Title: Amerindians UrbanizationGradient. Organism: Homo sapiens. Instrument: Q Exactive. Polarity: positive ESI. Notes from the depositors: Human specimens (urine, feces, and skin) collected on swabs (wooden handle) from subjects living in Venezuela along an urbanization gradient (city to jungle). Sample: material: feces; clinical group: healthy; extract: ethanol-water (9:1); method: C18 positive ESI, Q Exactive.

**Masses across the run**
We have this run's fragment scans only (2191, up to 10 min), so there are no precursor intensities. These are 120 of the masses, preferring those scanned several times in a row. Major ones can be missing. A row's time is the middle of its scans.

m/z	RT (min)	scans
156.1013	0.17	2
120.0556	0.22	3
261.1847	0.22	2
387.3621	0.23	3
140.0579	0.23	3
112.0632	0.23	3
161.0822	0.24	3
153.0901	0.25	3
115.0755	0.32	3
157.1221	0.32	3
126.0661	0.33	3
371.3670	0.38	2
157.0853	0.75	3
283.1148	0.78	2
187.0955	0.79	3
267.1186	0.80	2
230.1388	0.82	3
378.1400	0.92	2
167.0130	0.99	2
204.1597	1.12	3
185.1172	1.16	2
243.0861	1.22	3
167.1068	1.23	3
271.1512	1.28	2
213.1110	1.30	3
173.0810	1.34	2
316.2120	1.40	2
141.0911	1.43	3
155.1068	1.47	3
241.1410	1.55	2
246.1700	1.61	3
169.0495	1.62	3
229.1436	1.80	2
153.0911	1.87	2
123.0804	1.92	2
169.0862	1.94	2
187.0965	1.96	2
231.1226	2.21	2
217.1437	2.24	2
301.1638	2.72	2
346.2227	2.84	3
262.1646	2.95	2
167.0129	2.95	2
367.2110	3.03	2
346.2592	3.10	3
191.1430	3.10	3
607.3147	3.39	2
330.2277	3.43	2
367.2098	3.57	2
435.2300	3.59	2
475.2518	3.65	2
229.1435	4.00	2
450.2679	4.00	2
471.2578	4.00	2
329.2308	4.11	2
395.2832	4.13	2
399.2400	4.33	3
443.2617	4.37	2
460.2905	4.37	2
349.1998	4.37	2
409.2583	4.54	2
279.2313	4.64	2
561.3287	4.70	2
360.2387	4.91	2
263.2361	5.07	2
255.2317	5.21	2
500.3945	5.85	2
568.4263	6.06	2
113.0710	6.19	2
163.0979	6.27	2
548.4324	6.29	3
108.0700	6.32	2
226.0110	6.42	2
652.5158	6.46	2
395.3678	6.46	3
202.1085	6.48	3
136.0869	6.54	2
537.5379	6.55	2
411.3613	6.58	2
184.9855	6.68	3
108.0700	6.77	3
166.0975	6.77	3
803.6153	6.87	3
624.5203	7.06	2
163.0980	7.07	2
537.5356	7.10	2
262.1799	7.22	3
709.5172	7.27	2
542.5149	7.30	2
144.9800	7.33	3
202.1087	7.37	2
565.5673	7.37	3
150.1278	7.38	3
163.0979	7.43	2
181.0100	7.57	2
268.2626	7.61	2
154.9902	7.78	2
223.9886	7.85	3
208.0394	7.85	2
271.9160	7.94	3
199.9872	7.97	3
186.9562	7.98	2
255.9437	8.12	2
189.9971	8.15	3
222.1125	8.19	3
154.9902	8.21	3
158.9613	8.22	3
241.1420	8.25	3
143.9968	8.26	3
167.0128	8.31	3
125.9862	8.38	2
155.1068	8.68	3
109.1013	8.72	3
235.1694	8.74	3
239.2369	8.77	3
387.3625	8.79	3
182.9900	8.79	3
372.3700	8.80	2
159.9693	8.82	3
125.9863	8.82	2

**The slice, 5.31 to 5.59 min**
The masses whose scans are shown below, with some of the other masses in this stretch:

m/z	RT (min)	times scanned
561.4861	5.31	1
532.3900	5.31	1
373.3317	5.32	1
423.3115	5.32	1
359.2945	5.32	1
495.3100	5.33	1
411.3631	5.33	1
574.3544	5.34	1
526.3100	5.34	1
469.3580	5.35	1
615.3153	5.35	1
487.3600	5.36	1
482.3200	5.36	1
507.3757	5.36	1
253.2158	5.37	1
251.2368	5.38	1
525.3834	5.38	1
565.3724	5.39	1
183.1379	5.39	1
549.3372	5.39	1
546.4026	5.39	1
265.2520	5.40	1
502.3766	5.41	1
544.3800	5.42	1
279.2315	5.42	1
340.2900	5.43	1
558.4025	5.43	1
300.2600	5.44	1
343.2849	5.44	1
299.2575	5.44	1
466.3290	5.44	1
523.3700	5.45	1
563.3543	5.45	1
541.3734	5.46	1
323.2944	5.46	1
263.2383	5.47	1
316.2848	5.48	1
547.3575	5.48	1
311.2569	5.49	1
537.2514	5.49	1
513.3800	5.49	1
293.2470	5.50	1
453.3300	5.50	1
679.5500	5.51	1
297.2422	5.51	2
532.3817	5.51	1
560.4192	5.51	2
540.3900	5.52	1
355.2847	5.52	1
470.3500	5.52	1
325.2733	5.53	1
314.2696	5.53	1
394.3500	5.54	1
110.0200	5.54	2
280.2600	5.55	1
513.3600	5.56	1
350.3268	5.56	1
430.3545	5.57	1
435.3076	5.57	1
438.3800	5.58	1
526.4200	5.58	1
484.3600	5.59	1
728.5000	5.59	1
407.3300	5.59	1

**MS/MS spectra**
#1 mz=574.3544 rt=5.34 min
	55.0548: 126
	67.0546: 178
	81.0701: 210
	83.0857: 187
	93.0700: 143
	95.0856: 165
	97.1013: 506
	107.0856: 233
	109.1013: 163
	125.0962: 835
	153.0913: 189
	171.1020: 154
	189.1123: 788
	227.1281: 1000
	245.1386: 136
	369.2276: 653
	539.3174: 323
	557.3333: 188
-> Ion C29H52NO10+, likely [M+NH4]+ of C29H48O10; structure open. This scan alone may not settle the call. Estimated probability 0.72.
Peaks: 557.3333 C29H49O10+ (NH3 lost) | 369.2276 C20H33O6+ | 245.1386 C12H21O5+ | 227.1281 C12H19O4+ | 189.1123 C9H17O4+ | 171.1020 C9H15O3+ | 153.0913 C9H13O2+ | 109.1013 C8H13+ | 107.0856 C8H11+ | 97.1013 C7H13+ | 95.0856 C7H11+ | 93.0700 C7H9+ | 83.0857 C6H11+ | 81.0701 C6H9+ | 67.0546 C5H7+ | 55.0548 C4H7+

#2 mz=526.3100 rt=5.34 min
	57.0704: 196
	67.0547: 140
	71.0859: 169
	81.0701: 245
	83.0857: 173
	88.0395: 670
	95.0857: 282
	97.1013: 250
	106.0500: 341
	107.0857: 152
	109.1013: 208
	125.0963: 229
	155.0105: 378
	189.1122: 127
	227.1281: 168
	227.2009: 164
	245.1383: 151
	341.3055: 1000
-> Tentatively the lipid LPS 18:0 (C24H48NO9P, [M+H]+). Estimated probability 0.66.
Peaks: 341.3055 C21H41O3+ | 245.1383 C12H21O5+ | 227.2009 C14H27O2+ | 227.1281 C12H19O4+ | 189.1122 C9H17O4+ | 155.0105 C3H8O5P+ | 109.1013 C8H13+ | 107.0857 C8H11+ | 106.0500 C3H8NO3+ | 97.1013 C7H13+ | 95.0857 C7H11+ | 88.0395 C3H6NO2+ | 83.0857 C6H11+ | 81.0701 C6H9+ | 71.0859 C5H11+ | 67.0547 C5H7+ | 57.0704 C4H9+

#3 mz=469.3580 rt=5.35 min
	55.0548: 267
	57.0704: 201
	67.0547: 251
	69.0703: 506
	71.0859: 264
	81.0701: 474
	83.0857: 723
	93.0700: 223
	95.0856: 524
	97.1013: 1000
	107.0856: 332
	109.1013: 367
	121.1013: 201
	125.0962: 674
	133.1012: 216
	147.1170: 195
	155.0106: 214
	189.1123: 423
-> By mass alone: 147.1170 C11H15+, 109.1013 C8H13+, 107.0856 C8H11+, 97.1013 C7H13+, 95.0856 C7H11+, 93.0700 C7H9+, 83.0857 C6H11+, 81.0701 C6H9+, 71.0859 C5H11+, 69.0703 C5H9+, 67.0547 C5H7+, 57.0704 C4H9+, 55.0548 C4H7+. Formula: undetermined. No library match.

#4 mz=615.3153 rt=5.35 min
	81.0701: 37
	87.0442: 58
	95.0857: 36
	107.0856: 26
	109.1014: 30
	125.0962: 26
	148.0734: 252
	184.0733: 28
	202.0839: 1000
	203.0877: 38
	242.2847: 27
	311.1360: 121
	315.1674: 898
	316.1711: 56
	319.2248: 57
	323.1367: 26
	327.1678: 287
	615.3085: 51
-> Ion C33H44N4NaO6+, likely [M+Na]+ of C33H44N4O6; structure open. Estimated probability 0.95. Likely class: Tetrapyrroles and derivatives.
Peaks: 202.0839 C10H13NNaO2+ | 148.0734 C7H11NNaO+ | 87.0442 C4H7O2+
Structure candidates for C33H44N4O6 [M+Na]+, most likely first: C=CC1=C(C)C(Cc2[nH]c(CC3=C(CCC(=O)O)C(C)C(=CC4NC(=O)C(C)C4CC)N3)c(CCC(=O)O)c2C)NC1=O: 0.14 | something else: 0.86

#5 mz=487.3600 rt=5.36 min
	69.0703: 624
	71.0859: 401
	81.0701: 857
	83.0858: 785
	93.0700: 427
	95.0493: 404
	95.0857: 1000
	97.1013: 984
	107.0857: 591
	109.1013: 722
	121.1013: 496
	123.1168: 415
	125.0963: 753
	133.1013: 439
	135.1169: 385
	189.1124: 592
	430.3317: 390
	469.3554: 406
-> Tentative composition C27H51O7+. Another ion of the same compound would help confirm this. Estimated probability 0.71.
Peaks: 469.3554 C27H49O6+ (H2O lost) | 189.1124 C9H17O4+ | 135.1169 C10H15+ | 123.1168 C9H15+ | 109.1013 C8H13+ | 107.0857 C8H11+ | 97.1013 C7H13+ | 95.0857 C7H11+ | 95.0493 C6H7O+ | 93.0700 C7H9+ | 83.0858 C6H11+ | 81.0701 C6H9+ | 71.0859 C5H11+ | 69.0703 C5H9+

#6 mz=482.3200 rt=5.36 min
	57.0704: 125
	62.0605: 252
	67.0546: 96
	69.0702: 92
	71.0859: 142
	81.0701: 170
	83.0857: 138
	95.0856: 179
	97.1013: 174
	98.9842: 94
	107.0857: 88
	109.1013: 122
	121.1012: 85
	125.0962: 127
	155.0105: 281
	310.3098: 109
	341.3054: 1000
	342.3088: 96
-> By mass alone: 109.1013 C8H13+, 107.0857 C8H11+, 97.1013 C7H13+, 95.0856 C7H11+, 83.0857 C6H11+, 81.0701 C6H9+, 71.0859 C5H11+, 69.0702 C5H9+, 67.0546 C5H7+, 62.0605 C2H8NO+, 57.0704 C4H9+. Formula: undetermined. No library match.

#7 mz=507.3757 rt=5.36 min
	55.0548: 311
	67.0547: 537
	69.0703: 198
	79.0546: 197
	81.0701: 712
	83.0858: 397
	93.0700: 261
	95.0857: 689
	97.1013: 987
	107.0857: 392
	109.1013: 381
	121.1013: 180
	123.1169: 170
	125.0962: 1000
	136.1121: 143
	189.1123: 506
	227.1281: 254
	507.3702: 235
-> By mass alone: 136.1121 C9H14N+, 123.1169 C9H15+, 109.1013 C8H13+, 107.0857 C8H11+, 97.1013 C7H13+, 95.0857 C7H11+, 93.0700 C7H9+, 83.0858 C6H11+, 81.0701 C6H9+, 79.0546 C6H7+, 69.0703 C5H9+, 67.0547 C5H7+, 55.0548 C4H7+. Formula: undetermined. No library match.

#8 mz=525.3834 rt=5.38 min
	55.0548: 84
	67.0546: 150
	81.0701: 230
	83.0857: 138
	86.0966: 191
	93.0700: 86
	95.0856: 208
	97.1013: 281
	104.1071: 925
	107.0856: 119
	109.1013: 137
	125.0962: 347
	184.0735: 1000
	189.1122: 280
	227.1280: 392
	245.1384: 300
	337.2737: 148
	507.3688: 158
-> By mass alone: 109.1013 C8H13+, 107.0856 C8H11+, 104.1071 C5H14NO+, 97.1013 C7H13+, 95.0856 C7H11+, 93.0700 C7H9+, 86.0966 C5H12N+, 83.0857 C6H11+, 81.0701 C6H9+, 67.0546 C5H7+, 55.0548 C4H7+. Formula: undetermined. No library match.

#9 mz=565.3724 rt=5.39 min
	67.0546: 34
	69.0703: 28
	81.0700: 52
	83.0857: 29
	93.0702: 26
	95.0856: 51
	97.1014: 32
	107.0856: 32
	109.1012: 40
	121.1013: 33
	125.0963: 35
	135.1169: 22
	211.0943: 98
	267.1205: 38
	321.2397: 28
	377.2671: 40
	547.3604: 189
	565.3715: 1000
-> Tentative composition C30H54NaO8+. Estimated probability 0.52.
Peaks: 565.3715 precursor | 547.3604 C30H52NaO7+ (H2O lost) | 321.2397 C18H34NaO3+ | 267.1205 C12H20NaO5+ | 211.0943 C9H16NaO4+ | 135.1169 C10H15+ | 109.1012 C8H13+ | 107.0856 C8H11+ | 97.1014 C7H13+ | 95.0856 C7H11+ | 93.0702 C7H9+ | 83.0857 C6H11+ | 81.0700 C6H9+ | 69.0703 C5H9+ | 67.0546 C5H7+

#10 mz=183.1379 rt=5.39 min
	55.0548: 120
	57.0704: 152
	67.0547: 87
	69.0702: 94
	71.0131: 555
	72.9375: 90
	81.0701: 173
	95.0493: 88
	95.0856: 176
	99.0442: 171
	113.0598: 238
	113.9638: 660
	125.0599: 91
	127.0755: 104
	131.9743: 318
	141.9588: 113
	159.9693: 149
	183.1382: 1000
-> Ion C11H19O2+, likely [M+H]+ of C11H18O2; structure open. Estimated probability 0.73.
Peaks: 183.1382 precursor | 127.0755 C7H11O2+ (C4H8 lost) | 125.0599 C7H9O2+ (C4H10 lost) | 113.0598 C6H9O2+ (C5H10 lost) | 99.0442 C5H7O2+ (C6H12 lost) | 95.0856 C7H11+ (C4H8O2 lost) | 95.0493 C6H7O+ (C5H12O lost) | 81.0701 C6H9+ | 71.0131 C3H3O2+ | 69.0702 C5H9+ | 67.0547 C5H7+ | 57.0704 C4H9+ | 55.0548 C4H7+

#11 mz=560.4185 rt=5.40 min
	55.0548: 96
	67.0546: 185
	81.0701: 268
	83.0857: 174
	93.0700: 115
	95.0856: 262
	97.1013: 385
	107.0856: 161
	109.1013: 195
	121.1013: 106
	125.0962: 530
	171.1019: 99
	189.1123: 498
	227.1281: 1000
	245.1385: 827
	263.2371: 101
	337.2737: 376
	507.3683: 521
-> Tentative composition C30H58NO8+.
Peaks: 507.3683 C30H51O6+ (2 H2O + NH3 lost) | 337.2737 C21H37O3+ | 263.2371 C18H31O+ | 245.1385 C12H21O5+ | 227.1281 C12H19O4+ | 189.1123 C9H17O4+ | 171.1019 C9H15O3+ | 109.1013 C8H13+ | 107.0856 C8H11+ | 97.1013 C7H13+ | 95.0856 C7H11+ | 93.0700 C7H9+ | 83.0857 C6H11+ | 81.0701 C6H9+ | 67.0546 C5H7+ | 55.0548 C4H7+

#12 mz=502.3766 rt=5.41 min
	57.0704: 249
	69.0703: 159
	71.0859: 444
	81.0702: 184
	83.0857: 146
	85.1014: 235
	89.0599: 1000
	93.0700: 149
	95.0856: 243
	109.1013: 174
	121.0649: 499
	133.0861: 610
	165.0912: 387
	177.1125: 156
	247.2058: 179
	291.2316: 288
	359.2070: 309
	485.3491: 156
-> [M+NH4]+ of C27H48O7; a weak lead is CCCCCCCCCc1ccc(OCCOCCOCCOCCOCCOCCO)cc1 or something close to it. Estimated probability 0.52.
Peaks: 485.3491 C27H49O7+ (NH3 lost) | 359.2070 C18H31O7+ | 247.2058 C17H27O+ | 165.0912 C10H13O2+ | 121.0649 C8H9O+ | 109.1013 C8H13+ | 95.0856 C7H11+ | 93.0700 C7H9+ | 85.1014 C6H13+ | 83.0857 C6H11+ | 81.0702 C6H9+ | 71.0859 C5H11+ | 69.0703 C5H9+ | 57.0704 C4H9+
Structure candidates for C27H48O7 [M+NH4]+, most likely first: CCCCCCCCCc1ccc(OCCOCCOCCOCCOCCOCCO)cc1: 0.19 | CCCCCCC(C)(C)c1ccc(OCCOCCOCCOCCOCCOCCO)cc1: 0.06 | CCCCCCCCCc1ccccc1OCCOCCOCCOCCOCCOCCO: 0.03 | something else: 0.72

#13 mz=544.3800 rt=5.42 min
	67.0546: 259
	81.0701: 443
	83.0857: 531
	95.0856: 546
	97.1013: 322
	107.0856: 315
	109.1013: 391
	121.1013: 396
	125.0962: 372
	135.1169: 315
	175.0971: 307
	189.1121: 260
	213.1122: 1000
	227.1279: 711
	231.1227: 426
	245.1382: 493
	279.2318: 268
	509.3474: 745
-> By mass alone: 135.1169 C10H15+, 109.1013 C8H13+, 107.0856 C8H11+, 97.1013 C7H13+, 95.0856 C7H11+, 83.0857 C6H11+, 81.0701 C6H9+, 67.0546 C5H7+. Formula: undetermined. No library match.

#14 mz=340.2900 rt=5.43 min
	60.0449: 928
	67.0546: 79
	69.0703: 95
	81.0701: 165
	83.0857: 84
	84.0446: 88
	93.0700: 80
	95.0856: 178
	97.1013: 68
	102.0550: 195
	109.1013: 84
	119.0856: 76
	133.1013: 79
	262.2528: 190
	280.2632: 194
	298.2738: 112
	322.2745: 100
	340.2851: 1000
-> By mass alone: 119.0856 C9H11+, 109.1013 C8H13+, 102.0550 C4H8NO2+, 97.1013 C7H13+, 95.0856 C7H11+, 93.0700 C7H9+, 84.0446 C4H6NO+, 83.0857 C6H11+, 81.0701 C6H9+, 69.0703 C5H9+, 67.0546 C5H7+, 60.0449 C2H6NO+. Formula: undetermined. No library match.

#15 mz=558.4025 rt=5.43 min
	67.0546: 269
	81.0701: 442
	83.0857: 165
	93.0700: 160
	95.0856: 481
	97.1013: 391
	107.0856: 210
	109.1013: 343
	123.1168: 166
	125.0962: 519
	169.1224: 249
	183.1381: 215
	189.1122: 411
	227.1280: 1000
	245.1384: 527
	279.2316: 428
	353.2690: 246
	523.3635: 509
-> Tentative composition C30H56NO8+.
Peaks: 523.3635 C30H51O7+ (H2O + NH3 lost) | 353.2690 C21H37O4+ | 279.2316 C18H31O2+ | 245.1384 C12H21O5+ | 227.1280 C12H19O4+ | 189.1122 C9H17O4+ | 183.1381 C11H19O2+ | 169.1224 C10H17O2+ | 123.1168 C9H15+ | 109.1013 C8H13+ | 107.0856 C8H11+ | 97.1013 C7H13+ | 95.0856 C7H11+ | 93.0700 C7H9+ | 83.0857 C6H11+ | 81.0701 C6H9+ | 67.0546 C5H7+

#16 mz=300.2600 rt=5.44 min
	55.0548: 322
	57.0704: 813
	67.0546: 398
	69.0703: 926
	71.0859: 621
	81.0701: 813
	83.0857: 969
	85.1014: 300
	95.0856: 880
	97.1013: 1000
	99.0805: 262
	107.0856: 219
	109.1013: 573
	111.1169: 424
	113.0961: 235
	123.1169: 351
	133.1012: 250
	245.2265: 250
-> Tentative composition C18H35O3+. What was isolated is the M+1 isotope of that ion. Estimated probability 0.65.

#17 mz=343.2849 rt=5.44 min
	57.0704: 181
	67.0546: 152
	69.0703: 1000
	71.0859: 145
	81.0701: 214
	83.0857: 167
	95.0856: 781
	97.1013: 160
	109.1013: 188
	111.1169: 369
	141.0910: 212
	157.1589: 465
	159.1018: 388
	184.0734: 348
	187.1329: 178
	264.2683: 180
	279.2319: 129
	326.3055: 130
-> By mass alone: 111.1169 C8H15+, 109.1013 C8H13+, 97.1013 C7H13+, 95.0856 C7H11+, 83.0857 C6H11+, 81.0701 C6H9+, 71.0859 C5H11+, 69.0703 C5H9+, 67.0546 C5H7+, 57.0704 C4H9+. Formula: undetermined. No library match.

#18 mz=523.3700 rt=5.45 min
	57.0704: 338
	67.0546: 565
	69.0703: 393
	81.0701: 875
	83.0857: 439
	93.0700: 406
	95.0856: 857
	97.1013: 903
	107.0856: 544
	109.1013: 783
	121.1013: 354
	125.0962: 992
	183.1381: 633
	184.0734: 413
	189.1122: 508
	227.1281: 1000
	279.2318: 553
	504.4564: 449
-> By mass alone: 109.1013 C8H13+, 107.0856 C8H11+, 97.1013 C7H13+, 95.0856 C7H11+, 93.0700 C7H9+, 83.0857 C6H11+, 81.0701 C6H9+, 69.0703 C5H9+, 67.0546 C5H7+, 57.0704 C4H9+. Formula: undetermined. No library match.

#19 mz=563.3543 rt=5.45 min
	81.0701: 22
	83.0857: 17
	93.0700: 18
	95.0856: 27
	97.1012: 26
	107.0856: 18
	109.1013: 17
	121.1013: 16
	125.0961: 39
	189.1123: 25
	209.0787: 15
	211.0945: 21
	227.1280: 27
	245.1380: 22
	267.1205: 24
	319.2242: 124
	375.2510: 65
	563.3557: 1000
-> Tentative composition C30H52NaO8+.
Peaks: 563.3557 precursor | 319.2242 C18H32NaO3+ | 267.1205 C12H20NaO5+ | 245.1380 C12H21O5+ | 227.1280 C12H19O4+ | 211.0945 C9H16NaO4+ | 209.0787 C9H14NaO4+ | 189.1123 C9H17O4+ | 109.1013 C8H13+ | 107.0856 C8H11+ | 97.1012 C7H13+ | 95.0856 C7H11+ | 93.0700 C7H9+ | 83.0857 C6H11+ | 81.0701 C6H9+

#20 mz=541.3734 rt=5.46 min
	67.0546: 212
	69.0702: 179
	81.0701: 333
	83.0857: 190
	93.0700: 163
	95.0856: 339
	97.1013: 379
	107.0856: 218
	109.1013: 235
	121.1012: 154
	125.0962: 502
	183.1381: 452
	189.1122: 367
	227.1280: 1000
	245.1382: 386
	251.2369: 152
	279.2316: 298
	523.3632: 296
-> Tentative composition C30H53O8+. Estimated probability 0.56.
Peaks: 523.3632 C30H51O7+ (H2O lost) | 279.2316 C18H31O2+ | 251.2369 C17H31O+ | 245.1382 C12H21O5+ | 227.1280 C12H19O4+ | 189.1122 C9H17O4+ | 183.1381 C11H19O2+ | 109.1013 C8H13+ | 107.0856 C8H11+ | 97.1013 C7H13+ | 95.0856 C7H11+ | 93.0700 C7H9+ | 83.0857 C6H11+ | 81.0701 C6H9+ | 69.0702 C5H9+ | 67.0546 C5H7+

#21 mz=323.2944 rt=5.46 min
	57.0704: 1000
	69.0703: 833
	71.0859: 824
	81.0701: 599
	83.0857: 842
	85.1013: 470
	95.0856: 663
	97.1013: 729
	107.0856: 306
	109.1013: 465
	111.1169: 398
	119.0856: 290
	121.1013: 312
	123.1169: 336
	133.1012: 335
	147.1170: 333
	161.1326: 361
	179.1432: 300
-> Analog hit: FA 18:2 | [M+H]+ | delta +42.0470 | +C3H6. (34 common, 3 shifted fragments) Ion C21H39O2+, neutral C21H38O2. Most simply C3H6 more (longer chain), position undetermined. The link is tentative.
Peaks: 179.1432 C12H19O+ | 161.1326 C12H17+ | 147.1170 C11H15+ | 123.1169 C9H15+ | 119.0856 C9H11+ | 111.1169 C8H15+ | 109.1013 C8H13+ | 107.0856 C8H11+ | 97.1013 C7H13+ | 95.0856 C7H11+ | 85.1013 C6H13+ | 83.0857 C6H11+ | 81.0701 C6H9+ | 71.0859 C5H11+ | 69.0703 C5H9+ | 57.0704 C4H9+

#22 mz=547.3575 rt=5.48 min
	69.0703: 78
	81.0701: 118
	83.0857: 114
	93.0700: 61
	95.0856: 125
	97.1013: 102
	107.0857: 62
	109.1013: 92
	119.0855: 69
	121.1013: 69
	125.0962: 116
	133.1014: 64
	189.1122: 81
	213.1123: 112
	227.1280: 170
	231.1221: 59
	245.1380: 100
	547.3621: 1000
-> Tentative composition C30H52NaO7+. This scan alone may not settle the call. Estimated probability 0.70.
Peaks: 547.3621 precursor | 245.1380 C12H21O5+ | 231.1221 C11H19O5+ | 227.1280 C12H19O4+ | 213.1123 C11H17O4+ | 189.1122 C9H17O4+ | 119.0855 C9H11+ | 109.1013 C8H13+ | 107.0857 C8H11+ | 97.1013 C7H13+ | 95.0856 C7H11+ | 93.0700 C7H9+ | 83.0857 C6H11+ | 81.0701 C6H9+ | 69.0703 C5H9+

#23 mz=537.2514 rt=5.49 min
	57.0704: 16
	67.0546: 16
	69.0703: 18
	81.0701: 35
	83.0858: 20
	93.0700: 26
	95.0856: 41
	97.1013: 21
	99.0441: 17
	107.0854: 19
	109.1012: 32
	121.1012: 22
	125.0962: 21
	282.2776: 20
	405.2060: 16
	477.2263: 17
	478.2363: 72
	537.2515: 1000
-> By mass alone: 109.1012 C8H13+, 107.0854 C8H11+, 97.1013 C7H13+, 95.0856 C7H11+, 93.0700 C7H9+, 83.0858 C6H11+, 81.0701 C6H9+, 69.0703 C5H9+, 67.0546 C5H7+, 57.0704 C4H9+. Ranked ion formulas (unconfirmed): C31H37O8+ 0.31. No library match.

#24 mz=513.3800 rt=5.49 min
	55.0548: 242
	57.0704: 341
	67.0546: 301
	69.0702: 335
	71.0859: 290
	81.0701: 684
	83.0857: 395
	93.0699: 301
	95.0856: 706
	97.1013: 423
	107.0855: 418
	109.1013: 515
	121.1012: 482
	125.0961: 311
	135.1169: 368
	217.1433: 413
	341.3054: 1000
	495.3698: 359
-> Precursor loses H2O to 495.3698. Ranked ion formulas (unconfirmed): C29H53O7+ 0.86; C30H49N4O3+ 0.09. Top candidate: [M+H]+ of C29H52O7. Under C29H53O7+: peaks explained: 495.3698 C29H51O6+, 341.3054 C21H41O3+, 217.1433 C11H21O4+, 135.1169 C10H15+, 109.1013 C8H13+, 107.0855 C8H11+, 97.1013 C7H13+, 95.0856 C7H11+, 93.0699 C7H9+, 83.0857 C6H11+, 81.0701 C6H9+, 71.0859 C5H11+, 69.0702 C5H9+, 67.0546 C5H7+, 57.0704 C4H9+, 55.0548 C4H7+. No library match.

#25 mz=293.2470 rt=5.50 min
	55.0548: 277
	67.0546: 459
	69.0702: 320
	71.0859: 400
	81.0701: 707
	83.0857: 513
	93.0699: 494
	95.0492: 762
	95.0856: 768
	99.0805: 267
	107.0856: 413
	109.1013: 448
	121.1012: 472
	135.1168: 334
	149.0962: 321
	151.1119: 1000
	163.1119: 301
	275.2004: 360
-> Composition C19H33O2+; not identified further. Estimated probability 0.91.
Peaks: 163.1119 C11H15O+ | 151.1119 C10H15O+ | 149.0962 C10H13O+ | 135.1168 C10H15+ | 109.1013 C8H13+ | 107.0856 C8H11+ | 99.0805 C6H11O+ | 95.0856 C7H11+ | 95.0492 C6H7O+ | 93.0699 C7H9+ | 83.0857 C6H11+ | 81.0701 C6H9+ | 71.0859 C5H11+ | 69.0702 C5H9+ | 67.0546 C5H7+ | 55.0548 C4H7+

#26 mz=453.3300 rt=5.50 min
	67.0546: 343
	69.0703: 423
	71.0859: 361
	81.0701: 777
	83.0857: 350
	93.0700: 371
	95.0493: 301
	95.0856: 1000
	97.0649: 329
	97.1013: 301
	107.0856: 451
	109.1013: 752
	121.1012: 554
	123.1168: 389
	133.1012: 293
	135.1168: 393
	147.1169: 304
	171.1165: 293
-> Ranked ion formulas (unconfirmed): C25H45N2O5+ 0.52. Top candidate: [M+H]+ of C25H44N2O5. Under C25H45N2O5+: peaks explained: 171.1165 C13H15+, 147.1169 C11H15+, 135.1168 C10H15+, 123.1168 C9H15+, 109.1013 C8H13+, 107.0856 C8H11+, 97.1013 C7H13+, 97.0649 C6H9O+, 95.0856 C7H11+, 95.0493 C6H7O+, 93.0700 C7H9+, 83.0857 C6H11+, 81.0701 C6H9+, 71.0859 C5H11+, 69.0703 C5H9+, 67.0546 C5H7+. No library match.

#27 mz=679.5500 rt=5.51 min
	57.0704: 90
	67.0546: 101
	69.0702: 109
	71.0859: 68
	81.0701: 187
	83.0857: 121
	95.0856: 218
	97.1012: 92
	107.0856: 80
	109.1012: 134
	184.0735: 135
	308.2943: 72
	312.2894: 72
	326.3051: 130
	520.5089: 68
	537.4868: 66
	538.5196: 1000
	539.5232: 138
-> By mass alone: 109.1012 C8H13+, 107.0856 C8H11+, 97.1012 C7H13+, 95.0856 C7H11+, 83.0857 C6H11+, 81.0701 C6H9+, 71.0859 C5H11+, 69.0702 C5H9+, 67.0546 C5H7+, 57.0704 C4H9+. Formula: undetermined. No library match.

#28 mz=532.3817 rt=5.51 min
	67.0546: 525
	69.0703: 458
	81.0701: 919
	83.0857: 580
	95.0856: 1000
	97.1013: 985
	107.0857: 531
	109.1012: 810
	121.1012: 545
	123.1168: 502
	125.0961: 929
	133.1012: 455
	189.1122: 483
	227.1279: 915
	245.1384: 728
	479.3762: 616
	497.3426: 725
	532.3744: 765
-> By mass alone: 123.1168 C9H15+, 109.1012 C8H13+, 107.0857 C8H11+, 97.1013 C7H13+, 95.0856 C7H11+, 83.0857 C6H11+, 81.0701 C6H9+, 69.0703 C5H9+, 67.0546 C5H7+. Formula: undetermined. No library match.

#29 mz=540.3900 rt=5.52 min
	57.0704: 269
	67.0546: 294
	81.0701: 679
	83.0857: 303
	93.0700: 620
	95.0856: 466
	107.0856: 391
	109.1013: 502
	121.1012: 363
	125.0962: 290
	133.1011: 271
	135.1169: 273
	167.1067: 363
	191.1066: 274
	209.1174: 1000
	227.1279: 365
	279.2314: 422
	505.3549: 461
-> Tentative composition C30H54NO7+. Estimated probability 0.56.
Peaks: 505.3549 C30H49O6+ (H2O + NH3 lost) | 279.2314 C18H31O2+ | 227.1279 C12H19O4+ | 209.1174 C12H17O3+ | 191.1066 C12H15O2+ | 167.1067 C10H15O2+ | 135.1169 C10H15+ | 109.1013 C8H13+ | 107.0856 C8H11+ | 95.0856 C7H11+ | 93.0700 C7H9+ | 83.0857 C6H11+ | 81.0701 C6H9+ | 67.0546 C5H7+ | 57.0704 C4H9+

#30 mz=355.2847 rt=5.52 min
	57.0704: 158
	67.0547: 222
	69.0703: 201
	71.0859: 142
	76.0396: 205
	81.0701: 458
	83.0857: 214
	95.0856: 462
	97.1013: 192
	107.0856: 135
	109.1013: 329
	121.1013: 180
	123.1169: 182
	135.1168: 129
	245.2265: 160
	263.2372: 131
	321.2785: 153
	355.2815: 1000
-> By mass alone: 135.1168 C10H15+, 123.1169 C9H15+, 109.1013 C8H13+, 107.0856 C8H11+, 97.1013 C7H13+, 95.0856 C7H11+, 83.0857 C6H11+, 81.0701 C6H9+, 76.0396 C2H6NO2+, 71.0859 C5H11+, 69.0703 C5H9+, 67.0547 C5H7+, 57.0704 C4H9+. Formula: undetermined. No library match.

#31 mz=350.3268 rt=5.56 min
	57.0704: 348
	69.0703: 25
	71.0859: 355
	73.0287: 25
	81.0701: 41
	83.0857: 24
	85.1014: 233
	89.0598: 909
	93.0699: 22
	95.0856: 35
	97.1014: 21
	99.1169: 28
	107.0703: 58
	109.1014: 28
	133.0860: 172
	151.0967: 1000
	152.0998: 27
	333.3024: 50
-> [M+NH4]+ of C19H40O4; a weak lead is 2-[2-(2-tridecoxyethoxy)ethoxy]ethanol, CCCCCCCCCCCCCOCCOCCOCCO or something close to it. Estimated probability 0.58. Likely class: Organooxygen compounds.
Peaks: 333.3024 C19H41O4+ (NH3 lost) | 151.0967 C6H15O4+ | 107.0703 C4H11O3+ | 85.1014 C6H13+ | 81.0701 C6H9+ | 71.0859 C5H11+ | 57.0704 C4H9+

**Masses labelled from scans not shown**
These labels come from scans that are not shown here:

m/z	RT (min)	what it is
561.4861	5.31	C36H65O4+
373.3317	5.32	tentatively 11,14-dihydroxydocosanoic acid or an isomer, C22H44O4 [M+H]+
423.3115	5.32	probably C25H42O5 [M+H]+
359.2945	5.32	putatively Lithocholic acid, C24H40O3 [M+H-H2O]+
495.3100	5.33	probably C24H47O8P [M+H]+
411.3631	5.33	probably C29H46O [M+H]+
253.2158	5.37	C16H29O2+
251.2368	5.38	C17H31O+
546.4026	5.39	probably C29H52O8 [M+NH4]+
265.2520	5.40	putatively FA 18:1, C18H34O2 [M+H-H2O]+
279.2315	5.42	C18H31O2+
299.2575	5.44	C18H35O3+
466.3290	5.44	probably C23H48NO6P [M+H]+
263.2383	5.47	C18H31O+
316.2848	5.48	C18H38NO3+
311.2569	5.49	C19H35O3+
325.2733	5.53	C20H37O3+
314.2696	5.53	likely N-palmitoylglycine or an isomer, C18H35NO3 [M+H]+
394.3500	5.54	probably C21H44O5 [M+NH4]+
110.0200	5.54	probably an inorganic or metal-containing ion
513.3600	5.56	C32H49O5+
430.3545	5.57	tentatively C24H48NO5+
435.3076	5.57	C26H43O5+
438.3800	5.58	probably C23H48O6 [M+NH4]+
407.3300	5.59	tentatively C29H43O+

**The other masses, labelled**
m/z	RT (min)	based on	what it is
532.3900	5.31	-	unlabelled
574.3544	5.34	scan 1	probably C29H48O10 [M+NH4]+
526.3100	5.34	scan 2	tentatively LPS 18:0, C24H48NO9P [M+H]+
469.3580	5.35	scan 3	unlabelled
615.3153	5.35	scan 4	probably C33H44N4O6 [M+Na]+
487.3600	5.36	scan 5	tentatively C27H51O7+
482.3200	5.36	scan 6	unlabelled
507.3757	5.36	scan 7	unlabelled
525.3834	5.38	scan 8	unlabelled
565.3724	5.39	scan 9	tentatively C30H54NaO8+
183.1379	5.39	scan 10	probably C11H18O2 [M+H]+
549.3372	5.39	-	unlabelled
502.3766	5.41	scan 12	tentatively CCCCCCCCCc1ccc(OCCOCCOCCOCCOCCOCCO)cc1 or an isomer, C27H48O7 [M+NH4]+, usually a lab contaminant
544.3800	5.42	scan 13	unlabelled
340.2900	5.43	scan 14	unlabelled
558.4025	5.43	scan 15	tentatively C30H56NO8+
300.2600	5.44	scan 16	perhaps an isotope peak of C18H35O3+
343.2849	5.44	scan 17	unlabelled
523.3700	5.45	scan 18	unlabelled
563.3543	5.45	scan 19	tentatively C30H52NaO8+
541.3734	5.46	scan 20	tentatively C30H53O8+
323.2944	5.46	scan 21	probably C21H38O2 [M+H]+
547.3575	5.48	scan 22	tentatively C30H52NaO7+
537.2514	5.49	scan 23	unlabelled
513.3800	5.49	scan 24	unlabelled
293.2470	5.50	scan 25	C19H33O2+
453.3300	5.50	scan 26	unlabelled
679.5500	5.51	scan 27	unlabelled
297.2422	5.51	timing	probably [M+H-NH3]+ of the molecule that gives 314.2696 (likely N-palmitoylglycine or an isomer)
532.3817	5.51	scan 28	unlabelled
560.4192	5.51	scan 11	tentatively C30H58NO8+
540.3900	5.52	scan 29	tentatively C30H54NO7+
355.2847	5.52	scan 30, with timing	probably [M+Na]+ of the molecule that gives 350.3268 (tentatively 2-[2-(2-tridecoxyethoxy)ethoxy]ethanol or an isomer), usually a lab contaminant
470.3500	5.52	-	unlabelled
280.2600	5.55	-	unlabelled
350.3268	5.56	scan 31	tentatively 2-[2-(2-tridecoxyethoxy)ethoxy]ethanol or an isomer, C19H40O4 [M+NH4]+, usually a lab contaminant
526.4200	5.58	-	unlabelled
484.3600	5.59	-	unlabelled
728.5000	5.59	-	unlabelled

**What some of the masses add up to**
- At 5.53 min, 2 masses probably come from one molecule, likely N-palmitoylglycine or an isomer (C18H35NO3): 314.2696 [M+H]+ and 297.2422 [M+H-NH3]+.
- At 5.56 min, 2 masses probably come from one molecule, tentatively 2-[2-(2-tridecoxyethoxy)ethoxy]ethanol or an isomer (C19H40O4), usually a lab contaminant: 350.3268 [M+NH4]+ and 355.2847 [M+Na]+.